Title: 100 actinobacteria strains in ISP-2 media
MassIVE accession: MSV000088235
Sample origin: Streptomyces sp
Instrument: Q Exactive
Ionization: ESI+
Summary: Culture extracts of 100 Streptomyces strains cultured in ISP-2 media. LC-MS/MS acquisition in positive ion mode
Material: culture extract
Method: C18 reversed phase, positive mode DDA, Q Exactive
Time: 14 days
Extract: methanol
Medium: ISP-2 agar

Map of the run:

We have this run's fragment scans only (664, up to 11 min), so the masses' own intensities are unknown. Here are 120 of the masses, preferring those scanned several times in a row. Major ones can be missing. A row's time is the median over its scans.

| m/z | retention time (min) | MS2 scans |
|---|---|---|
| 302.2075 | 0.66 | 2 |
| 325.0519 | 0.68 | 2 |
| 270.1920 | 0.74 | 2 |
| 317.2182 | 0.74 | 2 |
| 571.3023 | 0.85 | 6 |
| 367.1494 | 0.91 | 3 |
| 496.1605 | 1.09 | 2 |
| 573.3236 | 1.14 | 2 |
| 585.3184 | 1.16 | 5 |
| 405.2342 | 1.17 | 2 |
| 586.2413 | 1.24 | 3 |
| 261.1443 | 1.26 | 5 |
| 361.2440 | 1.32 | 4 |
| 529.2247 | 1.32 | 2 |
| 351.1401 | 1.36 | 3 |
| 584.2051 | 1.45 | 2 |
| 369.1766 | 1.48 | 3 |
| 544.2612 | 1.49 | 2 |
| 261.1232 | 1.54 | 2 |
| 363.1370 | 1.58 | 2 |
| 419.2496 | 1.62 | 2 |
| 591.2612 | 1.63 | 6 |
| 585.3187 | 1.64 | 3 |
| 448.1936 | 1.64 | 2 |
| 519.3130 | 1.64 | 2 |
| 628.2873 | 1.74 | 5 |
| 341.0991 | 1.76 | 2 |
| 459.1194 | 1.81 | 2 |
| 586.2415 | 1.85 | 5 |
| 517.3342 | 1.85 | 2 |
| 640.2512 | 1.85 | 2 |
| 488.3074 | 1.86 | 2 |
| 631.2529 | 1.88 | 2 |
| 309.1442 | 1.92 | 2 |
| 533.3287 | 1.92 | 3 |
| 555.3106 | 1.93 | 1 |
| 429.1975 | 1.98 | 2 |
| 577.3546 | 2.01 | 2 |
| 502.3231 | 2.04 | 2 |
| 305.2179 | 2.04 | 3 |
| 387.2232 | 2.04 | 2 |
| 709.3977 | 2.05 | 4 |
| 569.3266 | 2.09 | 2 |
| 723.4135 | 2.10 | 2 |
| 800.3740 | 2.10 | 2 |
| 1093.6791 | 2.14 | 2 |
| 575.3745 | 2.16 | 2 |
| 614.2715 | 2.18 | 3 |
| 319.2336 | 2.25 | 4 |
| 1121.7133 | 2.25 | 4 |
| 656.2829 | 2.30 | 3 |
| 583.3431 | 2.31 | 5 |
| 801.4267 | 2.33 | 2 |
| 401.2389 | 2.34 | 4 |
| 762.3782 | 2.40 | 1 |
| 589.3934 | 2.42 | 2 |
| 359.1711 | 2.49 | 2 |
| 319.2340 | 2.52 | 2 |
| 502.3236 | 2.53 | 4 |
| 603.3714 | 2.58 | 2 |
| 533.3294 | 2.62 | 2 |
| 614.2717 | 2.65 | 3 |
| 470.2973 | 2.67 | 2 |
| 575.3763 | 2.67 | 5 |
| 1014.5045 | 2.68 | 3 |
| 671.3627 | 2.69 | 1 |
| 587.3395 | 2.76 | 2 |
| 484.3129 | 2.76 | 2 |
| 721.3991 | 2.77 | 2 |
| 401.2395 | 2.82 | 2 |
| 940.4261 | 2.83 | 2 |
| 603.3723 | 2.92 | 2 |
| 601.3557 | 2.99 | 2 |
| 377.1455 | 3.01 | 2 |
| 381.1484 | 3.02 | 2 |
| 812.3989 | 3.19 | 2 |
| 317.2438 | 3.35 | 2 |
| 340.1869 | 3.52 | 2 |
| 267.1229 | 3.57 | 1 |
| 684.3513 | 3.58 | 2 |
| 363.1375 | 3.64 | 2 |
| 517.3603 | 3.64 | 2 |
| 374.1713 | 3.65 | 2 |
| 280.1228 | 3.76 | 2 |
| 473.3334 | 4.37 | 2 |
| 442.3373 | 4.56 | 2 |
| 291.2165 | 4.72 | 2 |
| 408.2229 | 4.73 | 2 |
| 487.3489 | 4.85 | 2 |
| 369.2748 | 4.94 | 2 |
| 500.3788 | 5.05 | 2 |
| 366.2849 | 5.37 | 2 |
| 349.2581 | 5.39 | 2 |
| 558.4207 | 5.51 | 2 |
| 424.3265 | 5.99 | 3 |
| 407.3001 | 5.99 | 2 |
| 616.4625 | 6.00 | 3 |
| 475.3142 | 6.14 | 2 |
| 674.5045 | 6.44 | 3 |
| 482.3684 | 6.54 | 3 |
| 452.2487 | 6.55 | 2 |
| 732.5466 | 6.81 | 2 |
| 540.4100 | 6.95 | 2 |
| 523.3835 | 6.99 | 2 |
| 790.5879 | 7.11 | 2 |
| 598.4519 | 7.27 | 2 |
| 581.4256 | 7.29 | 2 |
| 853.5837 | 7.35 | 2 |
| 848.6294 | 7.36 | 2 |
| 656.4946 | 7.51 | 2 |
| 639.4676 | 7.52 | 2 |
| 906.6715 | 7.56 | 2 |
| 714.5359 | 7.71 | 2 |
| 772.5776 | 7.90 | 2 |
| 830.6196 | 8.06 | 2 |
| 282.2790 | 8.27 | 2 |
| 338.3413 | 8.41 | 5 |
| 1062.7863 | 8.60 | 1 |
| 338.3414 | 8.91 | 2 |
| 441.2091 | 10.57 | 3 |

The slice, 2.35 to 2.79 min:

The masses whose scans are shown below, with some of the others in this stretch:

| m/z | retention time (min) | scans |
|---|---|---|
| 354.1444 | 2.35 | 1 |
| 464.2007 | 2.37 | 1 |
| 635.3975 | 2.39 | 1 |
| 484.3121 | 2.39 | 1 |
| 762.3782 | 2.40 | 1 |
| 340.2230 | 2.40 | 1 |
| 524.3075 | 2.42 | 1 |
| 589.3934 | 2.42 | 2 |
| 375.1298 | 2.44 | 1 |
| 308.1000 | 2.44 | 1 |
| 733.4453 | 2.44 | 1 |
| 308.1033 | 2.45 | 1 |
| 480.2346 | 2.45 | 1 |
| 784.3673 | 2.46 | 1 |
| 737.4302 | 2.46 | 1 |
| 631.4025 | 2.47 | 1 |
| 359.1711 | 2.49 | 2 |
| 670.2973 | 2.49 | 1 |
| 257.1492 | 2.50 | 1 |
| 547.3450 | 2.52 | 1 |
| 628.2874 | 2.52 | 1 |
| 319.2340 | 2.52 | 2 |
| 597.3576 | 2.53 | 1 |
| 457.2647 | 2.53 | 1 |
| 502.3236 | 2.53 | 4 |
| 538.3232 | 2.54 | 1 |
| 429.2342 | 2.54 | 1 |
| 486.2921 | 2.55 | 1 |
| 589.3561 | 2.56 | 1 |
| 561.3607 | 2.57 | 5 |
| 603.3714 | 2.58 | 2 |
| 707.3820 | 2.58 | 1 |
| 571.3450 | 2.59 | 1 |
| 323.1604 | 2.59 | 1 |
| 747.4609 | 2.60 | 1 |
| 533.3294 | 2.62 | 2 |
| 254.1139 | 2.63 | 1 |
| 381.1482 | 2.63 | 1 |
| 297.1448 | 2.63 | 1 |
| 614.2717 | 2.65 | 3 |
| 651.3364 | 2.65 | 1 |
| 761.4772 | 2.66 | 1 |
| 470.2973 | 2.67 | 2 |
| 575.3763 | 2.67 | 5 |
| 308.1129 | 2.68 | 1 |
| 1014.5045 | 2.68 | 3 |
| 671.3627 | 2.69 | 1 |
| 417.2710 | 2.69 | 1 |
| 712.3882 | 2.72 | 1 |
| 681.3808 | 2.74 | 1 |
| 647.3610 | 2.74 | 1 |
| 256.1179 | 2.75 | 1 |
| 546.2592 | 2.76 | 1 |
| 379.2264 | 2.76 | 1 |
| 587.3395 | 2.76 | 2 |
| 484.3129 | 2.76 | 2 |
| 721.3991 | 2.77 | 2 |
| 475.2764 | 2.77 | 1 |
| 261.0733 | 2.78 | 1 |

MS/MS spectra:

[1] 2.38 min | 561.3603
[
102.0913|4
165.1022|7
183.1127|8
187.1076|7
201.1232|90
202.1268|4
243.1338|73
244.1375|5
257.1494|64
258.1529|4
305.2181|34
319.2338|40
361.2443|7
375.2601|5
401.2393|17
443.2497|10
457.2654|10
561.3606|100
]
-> [M+H]+ of C25H48N6O8. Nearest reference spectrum deferoxamine, CC(=O)N(O)CCCCCNC(=O)CCC(=O)N(O)CCCCCNC(=O)CCC(=O)N(O)CCCCCN; the fit is partial, so an isomer is as likely. Class: Organic acids and derivatives / Carboxylic acids and derivatives.
Assigned peaks: 561.3606: C25H49N6O8+ precursor; 443.2497: C20H35N4O7+ loss of C5H14N2O; 401.2393: C18H33N4O6+ loss of C7H16N2O2; 361.2443: C16H33N4O5+; 319.2338: C14H31N4O4+; 243.1338: C11H19N2O4+; 201.1232: C9H17N2O3+; 183.1127: C9H15N2O2+; 165.1022: C9H13N2O+; 102.0913: C5H12NO+

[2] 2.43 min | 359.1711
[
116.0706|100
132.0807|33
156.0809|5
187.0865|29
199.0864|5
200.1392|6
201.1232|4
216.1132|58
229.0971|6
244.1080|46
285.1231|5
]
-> Tentatively NCC(=O)NC(Cc1c[nH]c2ccccc12)C(=O)N1CCCC1C(=O)O or a related isomer (C18H22N4O4, [M+H]+). (p = 0.60). Likely class: Carboxylic acids and derivatives.
Assigned peaks: 285.1231: C16H17N2O3+ loss of C2H6N2O; 244.1080: C13H14N3O2+ loss of C5H9NO2; 229.0971: C13H13N2O2+ loss of C5H10N2O2; 216.1132: C12H14N3O+ loss of C6H9NO3; 201.1232: C9H17N2O3+ loss of C9H6N2O; 200.1392: C9H18N3O2+ loss of C9H5NO2; 199.0864: C12H11N2O+ loss of C6H12N2O3; 187.0865: C11H11N2O+ loss of C7H12N2O3; 156.0809: C11H10N+; 132.0807: C9H10N+; 116.0706: C5H10NO2+

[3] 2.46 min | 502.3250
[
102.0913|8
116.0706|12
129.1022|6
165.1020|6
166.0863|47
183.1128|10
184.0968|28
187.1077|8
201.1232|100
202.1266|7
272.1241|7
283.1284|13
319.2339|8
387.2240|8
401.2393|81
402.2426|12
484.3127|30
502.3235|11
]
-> [M+H]+ of C23H43N5O7; best candidate, uncertain: NCCCCCN(O)C(=O)CCC(=O)NCCCCCN(O)C(=O)CCC(=O)NCCCCC=O. (p = 0.70). Likely class: Fatty Acyls.
Possible structures for C23H43N5O7 [M+H]+ (probability): NCCCCCN(O)C(=O)CCC(=O)NCCCCCN(O)C(=O)CCC(=O)NCCCCC=O 70%; other 30%
Assigned peaks: 502.3235: C23H44N5O7+ precursor; 484.3127: C23H42N5O6+ loss of H2O; 401.2393: C18H33N4O6+ loss of C5H11NO; 387.2240: C17H31N4O6+ loss of C6H13NO; 319.2339: C14H31N4O4+ loss of C9H13NO3; 283.1284: C13H19N2O5+; 272.1241: C11H18N3O5+; 201.1232: C9H17N2O3+; 187.1077: C8H15N2O3+; 184.0968: C9H14NO3+; 183.1128: C9H15N2O2+; 166.0863: C9H12NO2+; 165.1020: C9H13N2O+; 129.1022: C6H13N2O+; 116.0706: C5H10NO2+; 102.0913: C5H12NO+

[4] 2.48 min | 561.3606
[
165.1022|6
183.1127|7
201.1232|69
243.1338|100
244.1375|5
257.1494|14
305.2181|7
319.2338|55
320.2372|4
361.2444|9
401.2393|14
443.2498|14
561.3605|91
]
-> Level 2: deferoxamine | C25H48N6O8 | [M+H]+ | CC(=O)N(O)CCCCCNC(=O)CCC(=O)N(O)CCCCCNC(=O)CCC(=O)N(O)CCCCCN Regioisomers cannot be ruled out by MS2. Belongs to Organic acids and derivatives / Carboxylic acids and derivatives.
Assigned peaks: 561.3605: C25H49N6O8+ precursor; 443.2498: C20H35N4O7+ loss of C5H14N2O; 401.2393: C18H33N4O6+ loss of C7H16N2O2; 361.2444: C16H33N4O5+; 319.2338: C14H31N4O4+ (*N(O)CCCCCNC(=O)CCC(=O)N(O)CCCCCN); 243.1338: C11H19N2O4+ (*C(=O)CCC(=O)NCCCCCN(O)C(C)=O); 201.1232: C9H17N2O3+; 183.1127: C9H15N2O2+; 165.1022: C9H13N2O+

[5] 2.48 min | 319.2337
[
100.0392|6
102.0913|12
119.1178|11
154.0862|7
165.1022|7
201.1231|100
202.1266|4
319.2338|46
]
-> Composition C14H31N4O4+; not identified further. Possibly formed in the source. (p = 0.93).
Assigned peaks: 319.2338: C14H31N4O4+ precursor; 201.1231: C9H17N2O3+ loss of C5H14N2O; 165.1022: C9H13N2O+; 154.0862: C8H12NO2+; 119.1178: C5H15N2O+; 102.0913: C5H12NO+; 100.0392: C4H6NO2+

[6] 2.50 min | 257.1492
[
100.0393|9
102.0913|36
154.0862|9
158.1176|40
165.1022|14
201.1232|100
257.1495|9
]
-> Composition C12H21N2O4+; not identified further. (p = 1.00).
Assigned peaks: 257.1495: C12H21N2O4+ precursor; 201.1232: C9H17N2O3+ loss of C3H4O; 165.1022: C9H13N2O+ loss of C3H8O3; 158.1176: C8H16NO2+ loss of C4H5NO2; 154.0862: C8H12NO2+ loss of C4H9NO2; 102.0913: C5H12NO+ loss of C7H9NO3; 100.0393: C4H6NO2+ loss of C8H15NO2

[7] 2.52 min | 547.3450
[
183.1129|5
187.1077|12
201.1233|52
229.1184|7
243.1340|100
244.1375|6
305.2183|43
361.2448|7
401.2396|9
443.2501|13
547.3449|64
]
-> [M+H]+ of C24H46N6O8; best candidate, uncertain: CC(=O)N(O)CCCCCNC(=O)CCC(=O)N(O)CCCCCNC(=O)CCC(=O)N(O)CCCCN. (p = 0.52). Likely class: Fatty Acyls.
Possible structures for C24H46N6O8 [M+H]+ (probability): CC(=O)N(O)CCCCCNC(=O)CCC(=O)N(O)CCCCCNC(=O)CCC(=O)N(O)CCCCN 52%; other 48%
Assigned peaks: 547.3449: C24H47N6O8+ precursor; 443.2501: C20H35N4O7+ loss of C4H12N2O; 401.2396: C18H33N4O6+ loss of C6H14N2O2; 361.2448: C16H33N4O5+ loss of C8H14N2O3; 305.2183: C13H29N4O4+; 243.1340: C11H19N2O4+; 229.1184: C10H17N2O4+; 201.1233: C9H17N2O3+; 187.1077: C8H15N2O3+; 183.1129: C9H15N2O2+

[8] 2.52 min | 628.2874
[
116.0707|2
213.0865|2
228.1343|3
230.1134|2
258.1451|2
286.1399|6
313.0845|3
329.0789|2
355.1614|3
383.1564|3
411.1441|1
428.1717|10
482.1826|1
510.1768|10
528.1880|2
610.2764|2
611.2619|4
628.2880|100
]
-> Precursor loses NH3 to 611.2619, H2O to 610.2764. Fragments with one fitting formula: 116.0707 C5H10NO2+. Candidate ion formulas, none certain: C32H42N3O10+ 0.10. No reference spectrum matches.

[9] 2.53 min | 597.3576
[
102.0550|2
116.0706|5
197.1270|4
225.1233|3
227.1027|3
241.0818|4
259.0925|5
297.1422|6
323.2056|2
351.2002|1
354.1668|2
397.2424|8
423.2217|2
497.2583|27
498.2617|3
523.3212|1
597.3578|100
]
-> C26H50N6NaO8+; most likely C26H50N6O8 as [M+Na]+. No structure assigned. (p = 0.75).
Assigned peaks: 597.3578: C26H50N6NaO8+ precursor; 523.3212: C23H44N6NaO6+ loss of C3H6O2; 497.2583: C21H38N4NaO8+ loss of C5H12N2; 423.2217: C18H32N4NaO6+ loss of C8H18N2O2; 397.2424: C17H34N4NaO5+; 354.1668: C16H24N3O6+; 297.1422: C12H22N2NaO5+; 259.0925: C10H15N2O6+; 241.0818: C10H13N2O5+; 227.1027: C10H15N2O4+; 225.1233: C11H17N2O3+; 116.0706: C5H10NO2+; 102.0550: C4H8NO2+

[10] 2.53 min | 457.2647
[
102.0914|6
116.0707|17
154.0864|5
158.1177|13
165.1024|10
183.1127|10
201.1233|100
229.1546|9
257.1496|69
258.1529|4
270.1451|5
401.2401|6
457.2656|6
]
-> C21H37N4O7+; most likely C21H36N4O7 as [M+H]+. No structure assigned. (p = 0.81).
Possible structures for C21H36N4O7 [M+H]+ (probability): CCC(=O)N(O)CCCCCNC(=O)CCC(=O)N(O)CCCCCN1C(=O)CCC1=O (in silico) 15%; other 85%
Assigned peaks: 457.2656: C21H37N4O7+ precursor; 401.2401: C18H33N4O6+ loss of C3H4O; 270.1451: C12H20N3O4+ loss of C9H17NO3; 257.1496: C12H21N2O4+; 229.1546: C11H21N2O3+; 201.1233: C9H17N2O3+; 183.1127: C9H15N2O2+; 165.1024: C9H13N2O+; 158.1177: C8H16NO2+; 154.0864: C8H12NO2+; 116.0707: C5H10NO2+; 102.0914: C5H12NO+

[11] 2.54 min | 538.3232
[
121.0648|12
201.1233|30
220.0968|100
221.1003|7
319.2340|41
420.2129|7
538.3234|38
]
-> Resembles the [M+H]+ spectrum of legonoxamine A (NCCCCCN(O)C(=O)CCC(=O)NCCCCCN(O)C(=O)CCC(=O)NCCCCCN(O)C(=O)Cc1ccccc1, m/z 637.3919); the precursor differs by -C5H9NO. Formula C26H43N5O7, [M+H]+. The scaffold is a hypothesis.
Assigned peaks: 538.3234: C26H44N5O7+ precursor; 420.2129: C21H30N3O6+ loss of C5H14N2O; 319.2340: C14H31N4O4+; 220.0968: C12H14NO3+

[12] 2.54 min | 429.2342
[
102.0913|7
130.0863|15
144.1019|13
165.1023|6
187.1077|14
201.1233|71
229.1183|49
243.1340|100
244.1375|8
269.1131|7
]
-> Tentative composition C19H33N4O7+. Possibly formed in the source. (p = 0.81).
Assigned peaks: 269.1131: C12H17N2O5+ loss of C7H16N2O2; 243.1340: C11H19N2O4+ loss of C8H14N2O3; 229.1183: C10H17N2O4+; 201.1233: C9H17N2O3+; 187.1077: C8H15N2O3+; 165.1023: C9H13N2O+; 144.1019: C7H14NO2+; 130.0863: C6H12NO2+; 102.0913: C5H12NO+

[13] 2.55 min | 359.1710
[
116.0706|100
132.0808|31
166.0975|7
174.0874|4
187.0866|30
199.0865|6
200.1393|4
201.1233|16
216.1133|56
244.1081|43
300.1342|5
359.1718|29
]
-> Tentatively NCC(=O)NC(Cc1c[nH]c2ccccc12)C(=O)N1CCCC1C(=O)O or a related isomer (C18H22N4O4, [M+H]+). (p = 0.60). Likely class: Carboxylic acids and derivatives.
Assigned peaks: 359.1718: C18H23N4O4+ precursor; 300.1342: C16H18N3O3+ loss of C2H5NO; 244.1081: C13H14N3O2+ loss of C5H9NO2; 216.1133: C12H14N3O+ loss of C6H9NO3; 201.1233: C9H17N2O3+ loss of C9H6N2O; 200.1393: C9H18N3O2+ loss of C9H5NO2; 199.0865: C12H11N2O+ loss of C6H12N2O3; 187.0866: C11H11N2O+ loss of C7H12N2O3; 174.0874: C6H12N3O3+ loss of C12H11NO; 166.0975: C8H12N3O+ loss of C10H11NO3; 132.0808: C9H10N+; 116.0706: C5H10NO2+

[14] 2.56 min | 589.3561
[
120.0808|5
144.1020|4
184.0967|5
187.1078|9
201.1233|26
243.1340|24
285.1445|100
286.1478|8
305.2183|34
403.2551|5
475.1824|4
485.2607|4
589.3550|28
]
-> C26H49N6O9+; most likely C26H48N6O9 as [M+H]+. No structure assigned. (p = 0.99). Likely class: Fatty Acyls.
Assigned peaks: 589.3550: C26H49N6O9+ precursor; 485.2607: C22H37N4O8+ loss of C4H12N2O; 403.2551: C18H35N4O6+ loss of C8H14N2O3; 305.2183: C13H29N4O4+; 285.1445: C13H21N2O5+; 243.1340: C11H19N2O4+; 201.1233: C9H17N2O3+; 187.1078: C8H15N2O3+; 184.0967: C9H14NO3+; 144.1020: C7H14NO2+; 120.0808: C8H10N+

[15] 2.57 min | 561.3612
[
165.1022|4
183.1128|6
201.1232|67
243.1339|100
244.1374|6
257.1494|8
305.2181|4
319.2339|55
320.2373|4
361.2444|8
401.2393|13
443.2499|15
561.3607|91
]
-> Level 2: deferoxamine | C25H48N6O8 | [M+H]+ | CC(=O)N(O)CCCCCNC(=O)CCC(=O)N(O)CCCCCNC(=O)CCC(=O)N(O)CCCCCN.
Assigned peaks: 561.3607: C25H49N6O8+ precursor; 443.2499: C20H35N4O7+ loss of C5H14N2O; 401.2393: C18H33N4O6+ loss of C7H16N2O2; 361.2444: C16H33N4O5+; 319.2339: C14H31N4O4+ (*N(O)CCCCCNC(=O)CCC(=O)N(O)CCCCCN); 243.1339: C11H19N2O4+ (*C(=O)CCC(=O)NCCCCCN(O)C(C)=O); 201.1232: C9H17N2O3+; 183.1128: C9H15N2O2+; 165.1022: C9H13N2O+

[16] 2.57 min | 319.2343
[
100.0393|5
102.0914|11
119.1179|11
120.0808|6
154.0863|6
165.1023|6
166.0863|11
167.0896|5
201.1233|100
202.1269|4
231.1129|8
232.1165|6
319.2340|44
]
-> Tentative composition C14H31N4O4+. Possibly formed in the source. (p = 0.76).
Assigned peaks: 319.2340: C14H31N4O4+ precursor; 201.1233: C9H17N2O3+ loss of C5H14N2O; 166.0863: C9H12NO2+; 165.1023: C9H13N2O+; 154.0863: C8H12NO2+; 120.0808: C8H10N+; 119.1179: C5H15N2O+; 102.0914: C5H12NO+; 100.0393: C4H6NO2+

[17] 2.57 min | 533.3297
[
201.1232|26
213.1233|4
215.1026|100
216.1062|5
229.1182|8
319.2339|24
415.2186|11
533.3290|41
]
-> C23H45N6O8+; most likely C23H44N6O8 as [M+H]+. No structure assigned. (p = 0.99). Likely class: Fatty Acyls.
Assigned peaks: 533.3290: C23H45N6O8+ precursor; 415.2186: C18H31N4O7+ loss of C5H14N2O; 319.2339: C14H31N4O4+; 229.1182: C10H17N2O4+; 215.1026: C9H15N2O4+; 213.1233: C10H17N2O3+; 201.1232: C9H17N2O3+

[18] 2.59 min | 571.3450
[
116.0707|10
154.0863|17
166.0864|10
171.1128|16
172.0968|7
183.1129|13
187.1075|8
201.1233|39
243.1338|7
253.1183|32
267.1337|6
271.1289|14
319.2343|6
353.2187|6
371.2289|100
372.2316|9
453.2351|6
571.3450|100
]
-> C26H47N6O8+; most likely C26H46N6O8 as [M+H]+. No structure assigned. (p = 0.97). Likely class: Macrolactams.
Assigned peaks: 571.3450: C26H47N6O8+ precursor; 453.2351: C21H33N4O7+ loss of C5H14N2O; 371.2289: C17H31N4O5+; 353.2187: C17H29N4O4+; 319.2343: C14H31N4O4+; 271.1289: C12H19N2O5+; 267.1337: C13H19N2O4+; 253.1183: C12H17N2O4+; 243.1338: C11H19N2O4+; 201.1233: C9H17N2O3+; 187.1075: C8H15N2O3+; 183.1129: C9H15N2O2+; 172.0968: C8H14NO3+; 171.1128: C8H15N2O2+; 166.0864: C9H12NO2+; 154.0863: C8H12NO2+; 116.0707: C5H10NO2+

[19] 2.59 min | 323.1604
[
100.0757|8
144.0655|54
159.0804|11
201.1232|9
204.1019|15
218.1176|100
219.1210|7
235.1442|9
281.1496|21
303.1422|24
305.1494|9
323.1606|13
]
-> C16H23N2O5+; most likely C16H22N2O5 as [M+H]+. No structure assigned. This scan alone may not settle the call. (p = 0.83).
Assigned peaks: 323.1606: C16H23N2O5+ precursor; 305.1494: C16H21N2O4+ loss of H2O; 281.1496: C14H21N2O4+ loss of C2H2O; 235.1442: C13H19N2O2+ loss of C3H4O3; 218.1176: C13H16NO2+ loss of C3H7NO3; 204.1019: C12H14NO2+ loss of C4H9NO3; 201.1232: C9H17N2O3+ loss of C7H6O2; 159.0804: C11H11O+ loss of C5H12N2O4; 144.0655: C6H10NO3+ loss of C10H13NO2; 100.0757: C5H10NO+

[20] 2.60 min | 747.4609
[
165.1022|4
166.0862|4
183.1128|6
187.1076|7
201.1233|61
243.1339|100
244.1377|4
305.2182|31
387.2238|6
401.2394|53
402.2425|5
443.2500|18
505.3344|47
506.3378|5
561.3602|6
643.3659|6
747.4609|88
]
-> C33H63N8O11+; most likely C33H62N8O11 as [M+H]+. No structure assigned. (p = 0.97).
Possible structures for C33H62N8O11 [M+H]+ (probability): CC(=O)NCCCCCN(O)C(=O)NCCCCCN(O)C(=O)CCC(=O)NCCCCCN(O)C(=O)CCC(=O)NCCCCCN(O)C(C)=O 10%; CC(=O)N(O)CCCCCNC(=O)CCC(=O)N(O)CCCCCNC(=O)CCC(=O)N(O)CCCCCNC(=O)CCC(=O)N(O)CCCCN (in silico) 8%; other 82%
Assigned peaks: 747.4609: C33H63N8O11+ precursor; 643.3659: C29H51N6O10+ loss of C4H12N2O; 561.3602: C25H49N6O8+ loss of C8H14N2O3; 505.3344: C22H45N6O7+; 305.2182: C13H29N4O4+; 243.1339: C11H19N2O4+; 201.1233: C9H17N2O3+; 187.1076: C8H15N2O3+; 183.1128: C9H15N2O2+; 166.0862: C9H12NO2+; 165.1022: C9H13N2O+

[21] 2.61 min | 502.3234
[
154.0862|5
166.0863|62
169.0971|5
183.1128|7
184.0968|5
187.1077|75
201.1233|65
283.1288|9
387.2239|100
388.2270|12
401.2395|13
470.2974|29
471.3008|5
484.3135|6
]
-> Tentatively NCCCCCN(O)C(=O)CCC(=O)NCCCCCN(O)C(=O)CCC(=O)NCCCCC=O or a related isomer (C23H43N5O7, [M+H]+). (p = 0.50). Likely class: Fatty Acyls.
Possible structures for C23H43N5O7 [M+H]+ (probability): NCCCCCN(O)C(=O)CCC(=O)NCCCCCN(O)C(=O)CCC(=O)NCCCCC=O 18%; other 82%
Assigned peaks: 484.3135: C23H42N5O6+ loss of H2O; 470.2974: C22H40N5O6+ loss of CH4O; 401.2395: C18H33N4O6+ loss of C5H11NO; 387.2239: C17H31N4O6+ loss of C6H13NO; 283.1288: C13H19N2O5+; 201.1233: C9H17N2O3+; 187.1077: C8H15N2O3+; 184.0968: C9H14NO3+; 183.1128: C9H15N2O2+; 169.0971: C8H13N2O2+; 166.0863: C9H12NO2+; 154.0862: C8H12NO2+

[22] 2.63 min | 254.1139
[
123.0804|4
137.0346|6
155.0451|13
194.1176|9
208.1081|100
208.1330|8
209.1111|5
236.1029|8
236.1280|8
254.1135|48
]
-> Precursor loses CH2O2 to 208.1081. Candidate ion formulas, none certain: C11H16N3O4+ 0.58. The first would be C11H15N3O4 as [M+H]+. If C11H16N3O4+: peaks explained: 236.1029 C11H14N3O3+, 208.1081 C10H14N3O2+, 155.0451 C6H7N2O3+, 137.0346 C6H5N2O2+, 123.0804 C8H11O+. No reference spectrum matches.

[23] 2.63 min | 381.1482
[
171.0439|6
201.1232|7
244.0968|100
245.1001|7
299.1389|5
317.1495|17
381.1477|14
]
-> Candidate ion formulas, none certain: C18H25N2O5S+ 0.33. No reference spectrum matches.

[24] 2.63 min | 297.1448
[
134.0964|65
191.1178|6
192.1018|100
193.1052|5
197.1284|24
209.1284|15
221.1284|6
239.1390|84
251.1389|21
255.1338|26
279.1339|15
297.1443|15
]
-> C14H21N2O5+; most likely C14H20N2O5 as [M+H]+. No structure assigned. (p = 0.98).
Possible structures for C14H20N2O5 [M+H]+ (probability): CC(=O)NC(CCCCn1cccc1C(=O)CO)C(=O)O (in silico) 11%; CC(=O)NC(CCCCn1c(C=O)ccc1CO)C(=O)O (in silico) 3%; other 86%
Assigned peaks: 297.1443: C14H21N2O5+ precursor; 279.1339: C14H19N2O4+ loss of H2O; 255.1338: C12H19N2O4+ loss of C2H2O; 251.1389: C13H19N2O3+ loss of CH2O2; 239.1390: C12H19N2O3+ loss of C2H2O2; 221.1284: C12H17N2O2+ loss of C2H4O3; 209.1284: C11H17N2O2+ loss of C3H4O3; 197.1284: C10H17N2O2+ loss of C4H4O3; 192.1018: C11H14NO2+ loss of C3H7NO3; 191.1178: C11H15N2O+ loss of C3H6O4; 134.0964: C9H12N+ loss of C5H9NO5

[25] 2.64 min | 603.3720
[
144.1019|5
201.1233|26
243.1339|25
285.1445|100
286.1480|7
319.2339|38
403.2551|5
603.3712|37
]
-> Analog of deferoxamine (CC(=O)N(O)CCCCCNC(=O)CCC(=O)N(O)CCCCCNC(=O)CCC(=O)N(O)CCCCCN); mass difference +42.0106, +C2H2O. Likely C27H50N6O9, observed as [M+H]+. The link is tentative.
Assigned peaks: 603.3712: C27H51N6O9+ precursor; 403.2551: C18H35N4O6+; 319.2339: C14H31N4O4+; 285.1445: C13H21N2O5+; 243.1339: C11H19N2O4+; 201.1233: C9H17N2O3+; 144.1019: C7H14NO2+

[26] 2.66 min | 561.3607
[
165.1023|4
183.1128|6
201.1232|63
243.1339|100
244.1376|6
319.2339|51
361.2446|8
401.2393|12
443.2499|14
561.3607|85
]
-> deferoxamine, C25H48N6O8, [M+H]+, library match (level 2). SMILES CC(=O)N(O)CCCCCNC(=O)CCC(=O)N(O)CCCCCNC(=O)CCC(=O)N(O)CCCCCN. Belongs to Organic acids and derivatives / Carboxylic acids and derivatives.
Assigned peaks: 561.3607: C25H49N6O8+ precursor; 443.2499: C20H35N4O7+ loss of C5H14N2O; 401.2393: C18H33N4O6+ loss of C7H16N2O2; 361.2446: C16H33N4O5+; 319.2339: C14H31N4O4+ (*N(O)CCCCCNC(=O)CCC(=O)N(O)CCCCCN); 243.1339: C11H19N2O4+ (*C(=O)CCC(=O)NCCCCCN(O)C(C)=O); 201.1232: C9H17N2O3+; 183.1128: C9H15N2O2+; 165.1023: C9H13N2O+

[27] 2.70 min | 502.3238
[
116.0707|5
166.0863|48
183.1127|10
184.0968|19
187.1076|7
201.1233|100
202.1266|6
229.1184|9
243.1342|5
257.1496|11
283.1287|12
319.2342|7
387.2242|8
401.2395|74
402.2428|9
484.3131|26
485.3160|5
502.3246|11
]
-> [M+H]+ of C23H43N5O7; best candidate, uncertain: NCCCCCN(O)C(=O)CCC(=O)NCCCCCN(O)C(=O)CCC(=O)NCCCCC=O. (p = 0.69). Likely class: Fatty Acyls.
Possible structures for C23H43N5O7 [M+H]+ (probability): NCCCCCN(O)C(=O)CCC(=O)NCCCCCN(O)C(=O)CCC(=O)NCCCCC=O 69%; other 31%
Assigned peaks: 502.3246: C23H44N5O7+ precursor; 484.3131: C23H42N5O6+ loss of H2O; 401.2395: C18H33N4O6+ loss of C5H11NO; 387.2242: C17H31N4O6+ loss of C6H13NO; 319.2342: C14H31N4O4+ loss of C9H13NO3; 283.1287: C13H19N2O5+; 257.1496: C12H21N2O4+; 243.1342: C11H19N2O4+; 229.1184: C10H17N2O4+; 201.1233: C9H17N2O3+; 187.1076: C8H15N2O3+; 184.0968: C9H14NO3+; 183.1127: C9H15N2O2+; 166.0863: C9H12NO2+; 116.0707: C5H10NO2+

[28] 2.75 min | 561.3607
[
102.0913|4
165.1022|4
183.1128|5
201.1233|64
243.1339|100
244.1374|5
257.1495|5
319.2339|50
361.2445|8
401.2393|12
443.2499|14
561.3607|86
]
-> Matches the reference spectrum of deferoxamine. Formula C25H48N6O8, ion [M+H]+, structure CC(=O)N(O)CCCCCNC(=O)CCC(=O)N(O)CCCCCNC(=O)CCC(=O)N(O)CCCCCN.
Assigned peaks: 561.3607: C25H49N6O8+ precursor; 443.2499: C20H35N4O7+ loss of C5H14N2O; 401.2393: C18H33N4O6+ loss of C7H16N2O2; 361.2445: C16H33N4O5+; 319.2339: C14H31N4O4+ (*N(O)CCCCCNC(=O)CCC(=O)N(O)CCCCCN); 243.1339: C11H19N2O4+ (*C(=O)CCC(=O)NCCCCCN(O)C(C)=O); 201.1233: C9H17N2O3+; 183.1128: C9H15N2O2+; 165.1022: C9H13N2O+; 102.0913: C5H12NO+

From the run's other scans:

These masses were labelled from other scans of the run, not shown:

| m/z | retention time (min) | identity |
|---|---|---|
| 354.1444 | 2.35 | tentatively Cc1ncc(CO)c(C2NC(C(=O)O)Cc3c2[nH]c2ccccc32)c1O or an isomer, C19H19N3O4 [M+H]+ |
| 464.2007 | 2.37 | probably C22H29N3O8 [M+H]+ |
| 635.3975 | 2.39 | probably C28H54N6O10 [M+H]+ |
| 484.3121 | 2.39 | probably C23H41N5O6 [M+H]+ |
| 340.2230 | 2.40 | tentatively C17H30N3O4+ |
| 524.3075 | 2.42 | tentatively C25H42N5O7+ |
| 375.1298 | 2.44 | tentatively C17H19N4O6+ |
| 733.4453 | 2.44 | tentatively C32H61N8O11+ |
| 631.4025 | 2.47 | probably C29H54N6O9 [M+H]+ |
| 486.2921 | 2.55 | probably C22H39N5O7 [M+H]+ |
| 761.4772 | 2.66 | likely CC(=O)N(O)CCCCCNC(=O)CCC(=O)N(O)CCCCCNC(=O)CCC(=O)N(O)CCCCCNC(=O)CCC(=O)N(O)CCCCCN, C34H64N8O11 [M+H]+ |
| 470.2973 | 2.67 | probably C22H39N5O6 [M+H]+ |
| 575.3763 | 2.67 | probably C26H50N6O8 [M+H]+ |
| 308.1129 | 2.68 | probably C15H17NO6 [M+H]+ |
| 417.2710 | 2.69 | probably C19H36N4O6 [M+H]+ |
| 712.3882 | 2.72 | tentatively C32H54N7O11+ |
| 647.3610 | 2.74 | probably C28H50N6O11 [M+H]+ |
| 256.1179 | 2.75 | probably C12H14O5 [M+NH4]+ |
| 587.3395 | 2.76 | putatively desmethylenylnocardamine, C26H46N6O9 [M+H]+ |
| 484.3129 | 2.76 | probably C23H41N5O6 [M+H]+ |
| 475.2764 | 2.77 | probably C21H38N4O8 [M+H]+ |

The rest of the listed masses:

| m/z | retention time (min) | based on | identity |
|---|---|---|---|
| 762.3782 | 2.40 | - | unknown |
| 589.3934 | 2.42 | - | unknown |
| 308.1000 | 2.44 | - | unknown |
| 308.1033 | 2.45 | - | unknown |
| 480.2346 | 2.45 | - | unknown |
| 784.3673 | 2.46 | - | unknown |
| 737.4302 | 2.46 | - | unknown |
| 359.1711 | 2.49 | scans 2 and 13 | tentatively NCC(=O)NC(Cc1c[nH]c2ccccc12)C(=O)N1CCCC1C(=O)O or an isomer, C18H22N4O4 [M+H]+ |
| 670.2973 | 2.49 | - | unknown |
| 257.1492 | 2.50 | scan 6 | C12H21N2O4+ |
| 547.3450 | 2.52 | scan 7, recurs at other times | tentatively CC(=O)N(O)CCCCCNC(=O)CCC(=O)N(O)CCCCCNC(=O)CCC(=O)N(O)CCCCN, C24H46N6O8 [M+H]+ (perhaps background, or a peak's tail) |
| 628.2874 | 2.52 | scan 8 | unknown |
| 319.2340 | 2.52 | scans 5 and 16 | C14H31N4O4+ |
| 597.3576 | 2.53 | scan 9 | probably C26H50N6O8 [M+Na]+ |
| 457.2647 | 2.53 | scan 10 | probably C21H36N4O7 [M+H]+ |
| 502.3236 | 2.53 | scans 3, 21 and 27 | tentatively NCCCCCN(O)C(=O)CCC(=O)NCCCCCN(O)C(=O)CCC(=O)NCCCCC=O, C23H43N5O7 [M+H]+ |
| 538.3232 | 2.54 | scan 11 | probably C26H43N5O7 [M+H]+ |
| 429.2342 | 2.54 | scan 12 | tentatively C19H33N4O7+ |
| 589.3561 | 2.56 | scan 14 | probably C26H48N6O9 [M+H]+ |
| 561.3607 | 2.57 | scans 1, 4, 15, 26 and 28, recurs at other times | putatively deferoxamine, C25H48N6O8 [M+H]+ (perhaps background, or a peak's tail) |
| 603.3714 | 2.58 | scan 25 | probably C27H50N6O9 [M+H]+ |
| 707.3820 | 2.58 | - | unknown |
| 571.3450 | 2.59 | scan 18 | probably C26H46N6O8 [M+H]+ |
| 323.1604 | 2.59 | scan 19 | probably C16H22N2O5 [M+H]+ |
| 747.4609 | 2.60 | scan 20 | probably C33H62N8O11 [M+H]+ |
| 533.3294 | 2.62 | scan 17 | probably C23H44N6O8 [M+H]+ |
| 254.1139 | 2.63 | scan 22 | unknown |
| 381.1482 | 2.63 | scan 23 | unknown |
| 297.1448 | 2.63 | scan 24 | probably C14H20N2O5 [M+H]+ |
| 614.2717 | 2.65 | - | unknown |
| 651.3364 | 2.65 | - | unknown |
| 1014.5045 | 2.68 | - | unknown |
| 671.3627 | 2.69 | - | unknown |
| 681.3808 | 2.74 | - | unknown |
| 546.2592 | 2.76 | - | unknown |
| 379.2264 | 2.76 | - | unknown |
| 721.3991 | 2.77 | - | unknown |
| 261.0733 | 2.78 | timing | probably [M+Na]+ of the molecule that gives 256.1179 (C12H14O5) |

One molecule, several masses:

- At 2.75 min, 2 masses probably come from one molecule, C12H14O5: 256.1179 [M+NH4]+ and 261.0733 [M+Na]+.